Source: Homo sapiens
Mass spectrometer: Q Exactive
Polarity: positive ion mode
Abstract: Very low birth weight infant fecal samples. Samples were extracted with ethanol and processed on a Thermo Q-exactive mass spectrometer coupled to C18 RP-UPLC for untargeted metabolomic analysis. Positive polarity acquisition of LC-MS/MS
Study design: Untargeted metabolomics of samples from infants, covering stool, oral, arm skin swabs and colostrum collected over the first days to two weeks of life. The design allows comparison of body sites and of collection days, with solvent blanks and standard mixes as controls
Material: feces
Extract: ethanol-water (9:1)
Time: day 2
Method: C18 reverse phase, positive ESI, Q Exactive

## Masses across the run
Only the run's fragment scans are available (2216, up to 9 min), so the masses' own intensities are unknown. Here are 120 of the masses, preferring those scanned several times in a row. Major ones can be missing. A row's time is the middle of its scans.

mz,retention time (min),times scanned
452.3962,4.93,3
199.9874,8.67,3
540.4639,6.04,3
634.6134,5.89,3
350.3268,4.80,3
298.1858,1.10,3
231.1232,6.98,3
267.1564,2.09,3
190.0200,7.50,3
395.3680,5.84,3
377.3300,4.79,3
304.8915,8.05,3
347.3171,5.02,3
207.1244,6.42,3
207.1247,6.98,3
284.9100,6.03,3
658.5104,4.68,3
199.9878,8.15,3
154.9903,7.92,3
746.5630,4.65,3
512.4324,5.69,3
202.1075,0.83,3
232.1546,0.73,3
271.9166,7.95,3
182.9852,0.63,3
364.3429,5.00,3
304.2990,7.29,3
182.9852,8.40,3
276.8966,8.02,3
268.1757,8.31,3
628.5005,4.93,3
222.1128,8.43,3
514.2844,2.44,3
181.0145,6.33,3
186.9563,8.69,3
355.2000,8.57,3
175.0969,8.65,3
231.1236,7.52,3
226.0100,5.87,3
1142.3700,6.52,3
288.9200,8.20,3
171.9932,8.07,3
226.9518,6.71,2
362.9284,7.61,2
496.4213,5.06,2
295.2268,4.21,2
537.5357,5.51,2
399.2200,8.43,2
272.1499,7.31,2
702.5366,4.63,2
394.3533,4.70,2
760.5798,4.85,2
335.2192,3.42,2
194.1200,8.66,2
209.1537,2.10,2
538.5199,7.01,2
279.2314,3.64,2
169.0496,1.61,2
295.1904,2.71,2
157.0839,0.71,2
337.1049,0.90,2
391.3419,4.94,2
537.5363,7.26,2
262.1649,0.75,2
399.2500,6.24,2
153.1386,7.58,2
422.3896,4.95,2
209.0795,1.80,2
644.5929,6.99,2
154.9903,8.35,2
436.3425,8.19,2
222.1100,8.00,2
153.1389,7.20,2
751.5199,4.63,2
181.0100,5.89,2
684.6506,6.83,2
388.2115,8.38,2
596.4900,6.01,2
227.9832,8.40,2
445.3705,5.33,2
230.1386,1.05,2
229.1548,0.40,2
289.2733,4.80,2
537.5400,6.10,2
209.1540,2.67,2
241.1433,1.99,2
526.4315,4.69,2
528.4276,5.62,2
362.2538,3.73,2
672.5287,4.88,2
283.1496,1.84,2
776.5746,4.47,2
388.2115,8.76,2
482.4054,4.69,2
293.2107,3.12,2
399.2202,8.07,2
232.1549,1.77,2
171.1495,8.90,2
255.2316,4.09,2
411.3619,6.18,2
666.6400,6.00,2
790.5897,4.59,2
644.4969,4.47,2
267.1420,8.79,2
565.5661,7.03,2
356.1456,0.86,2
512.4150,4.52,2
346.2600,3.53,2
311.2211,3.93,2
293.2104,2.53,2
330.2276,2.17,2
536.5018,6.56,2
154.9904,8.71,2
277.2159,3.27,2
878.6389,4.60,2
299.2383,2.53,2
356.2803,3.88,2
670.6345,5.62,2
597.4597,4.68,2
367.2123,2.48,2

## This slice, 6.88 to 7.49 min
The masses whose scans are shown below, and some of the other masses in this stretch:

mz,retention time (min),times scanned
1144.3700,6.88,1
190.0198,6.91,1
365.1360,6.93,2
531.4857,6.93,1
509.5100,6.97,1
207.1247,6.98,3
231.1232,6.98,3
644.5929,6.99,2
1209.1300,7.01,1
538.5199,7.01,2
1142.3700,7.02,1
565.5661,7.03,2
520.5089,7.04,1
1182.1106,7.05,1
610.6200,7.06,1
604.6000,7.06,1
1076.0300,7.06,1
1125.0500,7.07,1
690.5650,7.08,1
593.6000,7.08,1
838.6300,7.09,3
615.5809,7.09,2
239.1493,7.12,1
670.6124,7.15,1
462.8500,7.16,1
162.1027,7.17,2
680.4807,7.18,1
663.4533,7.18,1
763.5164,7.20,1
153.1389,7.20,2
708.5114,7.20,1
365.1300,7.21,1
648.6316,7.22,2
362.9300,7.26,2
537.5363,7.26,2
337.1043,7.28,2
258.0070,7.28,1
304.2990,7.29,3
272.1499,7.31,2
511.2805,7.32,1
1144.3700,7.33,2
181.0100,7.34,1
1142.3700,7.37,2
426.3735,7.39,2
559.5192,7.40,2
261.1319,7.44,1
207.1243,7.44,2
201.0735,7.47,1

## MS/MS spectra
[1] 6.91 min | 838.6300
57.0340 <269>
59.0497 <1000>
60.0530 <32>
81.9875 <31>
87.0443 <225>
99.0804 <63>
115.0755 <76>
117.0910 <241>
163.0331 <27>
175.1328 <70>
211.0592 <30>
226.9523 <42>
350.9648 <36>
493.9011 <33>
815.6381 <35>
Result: By mass alone: 87.0443 C4H7O2+, 59.0497 C3H7O+, 57.0340 C3H5O+.

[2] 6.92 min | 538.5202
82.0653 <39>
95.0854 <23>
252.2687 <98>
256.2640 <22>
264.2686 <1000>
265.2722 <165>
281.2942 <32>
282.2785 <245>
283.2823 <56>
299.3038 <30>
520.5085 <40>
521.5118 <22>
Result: Lipid: Cer 18:1;O2/16:0 (C34H67NO3, [M+H]+). Double-bond positions are not determined.
Peak formulas, by exact mass:
- 520.5085 C34H66NO2+ (H2O lost)
- 282.2785 C18H36NO+
- 264.2686 C18H34N+
- 252.2687 C17H34N+

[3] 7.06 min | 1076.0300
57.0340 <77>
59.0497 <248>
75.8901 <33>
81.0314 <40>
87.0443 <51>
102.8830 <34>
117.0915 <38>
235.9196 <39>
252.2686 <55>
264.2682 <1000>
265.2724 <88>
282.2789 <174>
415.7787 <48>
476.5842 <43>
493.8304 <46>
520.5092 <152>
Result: Appears at about the same time as scan 2, and the two masses fit one molecule, C34H67NO3, as [M+H]+ there and [2M+H]+ here. Probably Cer 34:1;O2, C34H67NO3, as [2M+H]+. This ion alone may not settle the call. (p = 0.73).
Peak formulas, by exact mass:
- 282.2789 C18H36NO+
- 264.2682 C18H34N+
- 252.2686 C17H34N+
- 87.0443 C4H7O2+
- 59.0497 C3H7O+
- 57.0340 C3H5O+

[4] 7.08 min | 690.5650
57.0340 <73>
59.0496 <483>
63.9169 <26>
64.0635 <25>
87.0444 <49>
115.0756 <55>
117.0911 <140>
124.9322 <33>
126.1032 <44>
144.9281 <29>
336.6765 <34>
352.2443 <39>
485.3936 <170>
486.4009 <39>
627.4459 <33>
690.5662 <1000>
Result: By mass alone: 87.0444 C4H7O2+, 59.0496 C3H7O+, 57.0340 C3H5O+.

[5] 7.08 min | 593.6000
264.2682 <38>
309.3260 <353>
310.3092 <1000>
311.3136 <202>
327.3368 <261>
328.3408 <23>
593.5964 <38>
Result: [M+H]+ of C38H76N2O2; probably CCCCCCCCCCCCCCCCCC(=O)NCCNC(=O)CCCCCCCCCCCCCCCCC or a near isomer. (p = 0.75).
Peak formulas, by exact mass:
- 593.5964 C38H77N2O2+ precursor
- 327.3368 C20H43N2O+
- 310.3092 C20H40NO+
- 309.3260 C20H41N2+

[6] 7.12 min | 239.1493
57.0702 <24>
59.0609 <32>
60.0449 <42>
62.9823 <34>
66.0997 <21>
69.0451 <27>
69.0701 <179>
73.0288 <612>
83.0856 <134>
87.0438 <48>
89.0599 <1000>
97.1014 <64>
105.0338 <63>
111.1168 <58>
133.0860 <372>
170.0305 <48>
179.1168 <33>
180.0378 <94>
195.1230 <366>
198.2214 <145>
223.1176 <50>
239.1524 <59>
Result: [M+H]+ of C10H22O6, probably pentaethylene glycol, OCCOCCOCCOCCOCCO. (p = 0.84).
Candidates for C10H22O6 [M+H]+, with the chance of each:
- 84% pentaethylene glycol, OCCOCCOCCOCCOCCO
- 16% something else
Peak formulas, by exact mass:
- 223.1176 C9H19O6+ (CH4 lost)
- 195.1230 C8H19O5+ (C2H4O lost)
- 133.0860 C6H13O3+
- 111.1168 C8H15+
- 105.0338 C7H5O+
- 97.1014 C7H13+
- 89.0599 C4H9O2+
- 87.0438 C4H7O2+
- 83.0856 C6H11+
- 73.0288 C3H5O2+
- 69.0701 C5H9+

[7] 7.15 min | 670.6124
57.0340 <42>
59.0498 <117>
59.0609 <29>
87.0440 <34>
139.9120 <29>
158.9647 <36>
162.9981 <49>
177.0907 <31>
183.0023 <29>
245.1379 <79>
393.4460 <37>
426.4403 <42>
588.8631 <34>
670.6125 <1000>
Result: Probably Cer 42:2;O2, C42H81NO3, as [M+Na]+. This ion alone may not settle the call. (p = 0.83).
Peak formulas, by exact mass:
- 670.6125 C42H81NNaO3+ precursor
- 393.4460 C28H57+
- 177.0907 C11H13O2+
- 87.0440 C4H7O2+
- 59.0498 C3H7O+
- 57.0340 C3H5O+

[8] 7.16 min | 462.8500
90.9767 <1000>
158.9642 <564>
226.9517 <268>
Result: Probably not a sample metabolite as such: salt cluster ion, C4H8O10Cl2Na6K+. (p = 0.87)

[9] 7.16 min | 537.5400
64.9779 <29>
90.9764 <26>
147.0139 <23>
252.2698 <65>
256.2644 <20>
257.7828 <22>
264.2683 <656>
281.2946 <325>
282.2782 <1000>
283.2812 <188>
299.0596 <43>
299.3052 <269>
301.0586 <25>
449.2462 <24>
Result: [M+H]+ of C34H68N2O2; a weak lead is N-[2-(hexadecanoylamino)ethyl]hexadecanamide, CCCCCCCCCCCCCCCC(=O)NCCNC(=O)CCCCCCCCCCCCCCC or something close to it. (p = 0.69).
Peak formulas, by exact mass:
- 299.3052 C18H39N2O+
- 282.2782 C18H36NO+
- 281.2946 C18H37N2+
- 264.2683 C18H34N+
- 252.2698 C17H34N+

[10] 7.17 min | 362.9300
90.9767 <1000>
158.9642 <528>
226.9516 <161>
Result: Likely salt cluster ion. (p = 0.97)

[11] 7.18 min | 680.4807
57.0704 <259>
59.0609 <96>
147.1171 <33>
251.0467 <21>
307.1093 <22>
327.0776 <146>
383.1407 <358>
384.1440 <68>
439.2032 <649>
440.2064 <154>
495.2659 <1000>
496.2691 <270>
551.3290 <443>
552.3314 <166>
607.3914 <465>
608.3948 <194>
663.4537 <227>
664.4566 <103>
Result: [M+NH4]+ of C42H63O4P, probably Tris(2,4-di-tert-butylphenyl)phosphate, CC(C)(C)c1ccc(OP(=O)(Oc2ccc(C(C)(C)C)cc2C(C)(C)C)Oc2ccc(C(C)(C)C)cc2C(C)(C)C)c(C(C)(C)C)c1. (p = 0.86). Likely class: Organic phosphoric acids and derivatives.
Candidates for C42H63O4P [M+NH4]+, with the chance of each:
- 86% Tris(2,4-di-tert-butylphenyl)phosphate, CC(C)(C)c1ccc(OP(=O)(Oc2ccc(C(C)(C)C)cc2C(C)(C)C)Oc2ccc(C(C)(C)C)cc2C(C)(C)C)c(C(C)(C)C)c1
- 14% something else
Peak formulas, by exact mass:
- 663.4537 C42H64O4P+ (NH3 lost)
- 607.3914 C38H56O4P+ (C4H11N lost)
- 551.3290 C34H48O4P+
- 495.2659 C30H40O4P+
- 439.2032 C26H32O4P+
- 383.1407 C22H24O4P+
- 327.0776 C18H16O4P+
- 57.0704 C4H9+

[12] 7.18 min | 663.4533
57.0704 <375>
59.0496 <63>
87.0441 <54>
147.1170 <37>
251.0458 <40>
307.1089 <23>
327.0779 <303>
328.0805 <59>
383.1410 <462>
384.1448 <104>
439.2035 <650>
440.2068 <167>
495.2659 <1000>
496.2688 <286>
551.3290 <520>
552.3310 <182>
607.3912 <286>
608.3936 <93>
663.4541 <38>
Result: Elutes with scan 11, and the two masses fit one molecule, C42H63O4P, as [M+NH4]+ there and [M+H]+ here. [M+H]+, C42H63O4P, CC(C)(C)c1ccc(OP(=O)(Oc2ccc(C(C)(C)C)cc2C(C)(C)C)Oc2ccc(C(C)(C)C)cc2C(C)(C)C)c(C(C)(C)C)c1, Tris(2,4-di-tert-butylphenyl)phosphate [level 2].
Peak formulas, by exact mass:
- 663.4541 C42H64O4P+ precursor
- 607.3912 C38H56O4P+ (C4H8 lost)
- 551.3290 C34H48O4P+
- 495.2659 C30H40O4P+
- 439.2035 C26H32O4P+
- 383.1410 C22H24O4P+
- 327.0779 C18H16O4P+

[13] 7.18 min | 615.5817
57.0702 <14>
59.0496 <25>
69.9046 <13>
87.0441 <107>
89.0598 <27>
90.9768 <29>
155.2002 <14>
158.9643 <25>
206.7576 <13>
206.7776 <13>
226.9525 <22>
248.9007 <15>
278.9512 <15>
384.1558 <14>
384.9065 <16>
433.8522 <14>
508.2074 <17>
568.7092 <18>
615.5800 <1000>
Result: Appears at about the same time as scan 5, and the two masses fit one molecule, C38H76N2O2, as [M+H]+ there and [M+Na]+ here. Going by this scan only: Likely inorganic or metal-containing ion. A better scan would help confirm this. (p = 0.78)

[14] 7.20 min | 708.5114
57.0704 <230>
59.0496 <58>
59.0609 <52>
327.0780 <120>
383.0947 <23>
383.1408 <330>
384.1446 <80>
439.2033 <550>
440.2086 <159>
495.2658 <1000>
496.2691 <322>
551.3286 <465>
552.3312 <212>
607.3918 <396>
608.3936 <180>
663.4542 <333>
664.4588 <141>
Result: Ranked ion formulas (unconfirmed): C37H76NO7P2+ 0.14. Losses from the precursor: C2H7N to 663.4542. By mass alone: 59.0609 C2H7N2+, 59.0496 C3H7O+, 57.0704 C4H9+.

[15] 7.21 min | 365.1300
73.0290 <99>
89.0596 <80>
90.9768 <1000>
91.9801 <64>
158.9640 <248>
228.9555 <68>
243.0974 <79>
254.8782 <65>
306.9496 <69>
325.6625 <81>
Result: By mass alone: 89.0596 C4H9O2+, 73.0290 C3H5O2+.

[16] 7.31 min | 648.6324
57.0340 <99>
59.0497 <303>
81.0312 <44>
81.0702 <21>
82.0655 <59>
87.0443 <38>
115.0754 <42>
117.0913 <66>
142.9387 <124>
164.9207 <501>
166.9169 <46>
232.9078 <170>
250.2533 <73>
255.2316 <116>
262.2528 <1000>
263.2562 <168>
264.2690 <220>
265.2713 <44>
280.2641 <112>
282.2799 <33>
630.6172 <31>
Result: Appears at about the same time as scan 7, and together they fit one molecule, C42H81NO3, as [M+Na]+ there and [M+H]+ here. The ion is then C42H82NO3+.
Peak formulas, by exact mass:
- 280.2641 C18H34NO+
- 264.2690 C18H34N+
- 262.2528 C18H32N+
- 255.2316 C16H31O2+
- 250.2533 C17H32N+
- 117.0913 C6H13O2+
- 115.0754 C6H11O2+
- 82.0655 C5H8N+
- 59.0497 C3H7O+
- 57.0340 C3H5O+

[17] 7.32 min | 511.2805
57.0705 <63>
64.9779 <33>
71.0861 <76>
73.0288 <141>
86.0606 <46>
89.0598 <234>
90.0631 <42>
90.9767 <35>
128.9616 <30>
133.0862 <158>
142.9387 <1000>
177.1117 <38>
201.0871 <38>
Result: By mass alone: 133.0862 C6H13O3+, 89.0598 C4H9O2+, 73.0288 C3H5O2+, 71.0861 C5H11+, 57.0705 C4H9+. Possible markers: 133.0862 (polyethylene glycol unit), 89.0598 (polyethylene glycol unit).

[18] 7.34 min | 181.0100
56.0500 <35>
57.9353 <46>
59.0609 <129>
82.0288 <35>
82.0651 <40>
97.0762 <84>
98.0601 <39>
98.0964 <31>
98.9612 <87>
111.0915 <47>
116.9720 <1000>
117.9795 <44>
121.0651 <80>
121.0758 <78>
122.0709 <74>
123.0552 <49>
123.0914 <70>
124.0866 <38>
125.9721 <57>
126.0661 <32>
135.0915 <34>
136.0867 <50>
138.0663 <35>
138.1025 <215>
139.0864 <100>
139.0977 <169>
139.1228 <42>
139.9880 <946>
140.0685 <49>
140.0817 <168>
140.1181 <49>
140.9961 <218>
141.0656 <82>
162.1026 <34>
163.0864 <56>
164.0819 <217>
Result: No annotation.

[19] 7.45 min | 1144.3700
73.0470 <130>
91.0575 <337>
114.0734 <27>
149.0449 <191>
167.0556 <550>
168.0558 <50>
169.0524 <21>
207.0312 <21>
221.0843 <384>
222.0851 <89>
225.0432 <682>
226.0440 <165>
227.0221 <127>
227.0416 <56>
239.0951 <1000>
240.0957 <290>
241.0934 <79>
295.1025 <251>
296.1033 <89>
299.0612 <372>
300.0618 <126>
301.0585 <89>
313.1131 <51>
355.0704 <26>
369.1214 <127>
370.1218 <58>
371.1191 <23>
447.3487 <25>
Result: Likely siloxane background ion. (p = 0.95)

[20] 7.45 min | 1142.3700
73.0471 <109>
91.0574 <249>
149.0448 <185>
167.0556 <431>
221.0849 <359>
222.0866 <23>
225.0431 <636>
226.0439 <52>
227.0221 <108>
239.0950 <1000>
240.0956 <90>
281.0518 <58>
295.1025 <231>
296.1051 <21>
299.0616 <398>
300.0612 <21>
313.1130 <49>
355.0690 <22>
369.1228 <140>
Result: Likely siloxane background ion. (p = 0.95)

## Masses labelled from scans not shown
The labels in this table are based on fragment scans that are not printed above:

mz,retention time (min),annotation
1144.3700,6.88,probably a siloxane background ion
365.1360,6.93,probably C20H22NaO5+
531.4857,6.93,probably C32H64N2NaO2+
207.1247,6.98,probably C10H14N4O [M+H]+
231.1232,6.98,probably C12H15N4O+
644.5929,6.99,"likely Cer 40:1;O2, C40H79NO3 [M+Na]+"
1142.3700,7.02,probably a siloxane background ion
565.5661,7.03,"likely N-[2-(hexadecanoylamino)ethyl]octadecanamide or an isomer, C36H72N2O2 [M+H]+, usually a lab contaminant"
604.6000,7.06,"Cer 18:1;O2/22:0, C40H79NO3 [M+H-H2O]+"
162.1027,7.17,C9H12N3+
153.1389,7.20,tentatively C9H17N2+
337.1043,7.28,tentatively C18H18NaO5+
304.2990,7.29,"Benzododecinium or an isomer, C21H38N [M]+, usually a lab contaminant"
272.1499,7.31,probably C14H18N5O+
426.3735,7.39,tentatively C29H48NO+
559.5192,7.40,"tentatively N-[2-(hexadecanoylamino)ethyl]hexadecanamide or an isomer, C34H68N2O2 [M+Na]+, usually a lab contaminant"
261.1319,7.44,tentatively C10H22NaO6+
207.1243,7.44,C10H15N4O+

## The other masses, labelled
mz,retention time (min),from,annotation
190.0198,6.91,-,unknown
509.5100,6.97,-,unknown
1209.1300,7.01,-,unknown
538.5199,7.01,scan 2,"Cer 18:1;O2/16:0, C34H67NO3 [M+H]+"
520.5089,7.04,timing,probably [M+H-H2O]+ of the molecule that gives 538.5199 (Cer 18:1;O2/16:0)
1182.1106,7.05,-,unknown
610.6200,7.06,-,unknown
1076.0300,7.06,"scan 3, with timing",probably [2M+H]+ of the molecule that gives 538.5199 (Cer 18:1;O2/16:0)
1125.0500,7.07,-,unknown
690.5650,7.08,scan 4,unknown
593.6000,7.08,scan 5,"likely CCCCCCCCCCCCCCCCCC(=O)NCCNC(=O)CCCCCCCCCCCCCCCCC or an isomer, C38H76N2O2 [M+H]+, usually a lab contaminant"
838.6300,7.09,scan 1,unknown
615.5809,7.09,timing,"probably [M+Na]+ of the molecule that gives 593.6000 (C38H76N2O2), usually a lab contaminant"
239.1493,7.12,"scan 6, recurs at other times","likely pentaethylene glycol, C10H22O6 [M+H]+, usually a lab contaminant (perhaps background, or a peak's tail)"
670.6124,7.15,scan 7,"likely Cer 42:2;O2, C42H81NO3 [M+Na]+"
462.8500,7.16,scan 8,probably a salt cluster ion
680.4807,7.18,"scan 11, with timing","probably [M+NH4]+ of the molecule that gives 663.4533 (putatively Tris(2,4-di-tert-butylphenyl)phosphate), usually a lab contaminant"
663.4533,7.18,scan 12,"putatively Tris(2,4-di-tert-butylphenyl)phosphate, C42H63O4P [M+H]+, usually a lab contaminant"
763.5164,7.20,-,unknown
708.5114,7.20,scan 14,unknown
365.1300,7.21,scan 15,unknown
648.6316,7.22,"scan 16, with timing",probably [M+H]+ of the molecule that gives 670.6124 (likely Cer 42:2;O2)
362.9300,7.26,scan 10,probably a salt cluster ion
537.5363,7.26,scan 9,"tentatively N-[2-(hexadecanoylamino)ethyl]hexadecanamide or an isomer, C34H68N2O2 [M+H]+, usually a lab contaminant"
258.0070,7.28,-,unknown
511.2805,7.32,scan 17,unknown
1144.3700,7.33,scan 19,probably a siloxane background ion
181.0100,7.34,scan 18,unknown
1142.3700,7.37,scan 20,probably a siloxane background ion
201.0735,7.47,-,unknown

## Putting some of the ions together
- At 7.01 min, 3 masses probably come from one molecule, Cer 18:1;O2/16:0 (C34H67NO3): 538.5199 [M+H]+, 520.5089 [M+H-H2O]+ and 1076.0300 [2M+H]+.
- At 7.08 min, 2 masses probably come from one molecule, likely CCCCCCCCCCCCCCCCCC(=O)NCCNC(=O)CCCCCCCCCCCCCCCCC or an isomer (C38H76N2O2), usually a lab contaminant: 593.6000 [M+H]+ and 615.5809 [M+Na]+.
- At 7.15 min, 2 masses probably come from one molecule, likely Cer 42:2;O2 (C42H81NO3): 670.6124 [M+Na]+ and 648.6316 [M+H]+.
- At 7.18 min, 2 masses probably come from one molecule, putatively Tris(2,4-di-tert-butylphenyl)phosphate (C42H63O4P), usually a lab contaminant: 663.4533 [M+H]+ and 680.4807 [M+NH4]+.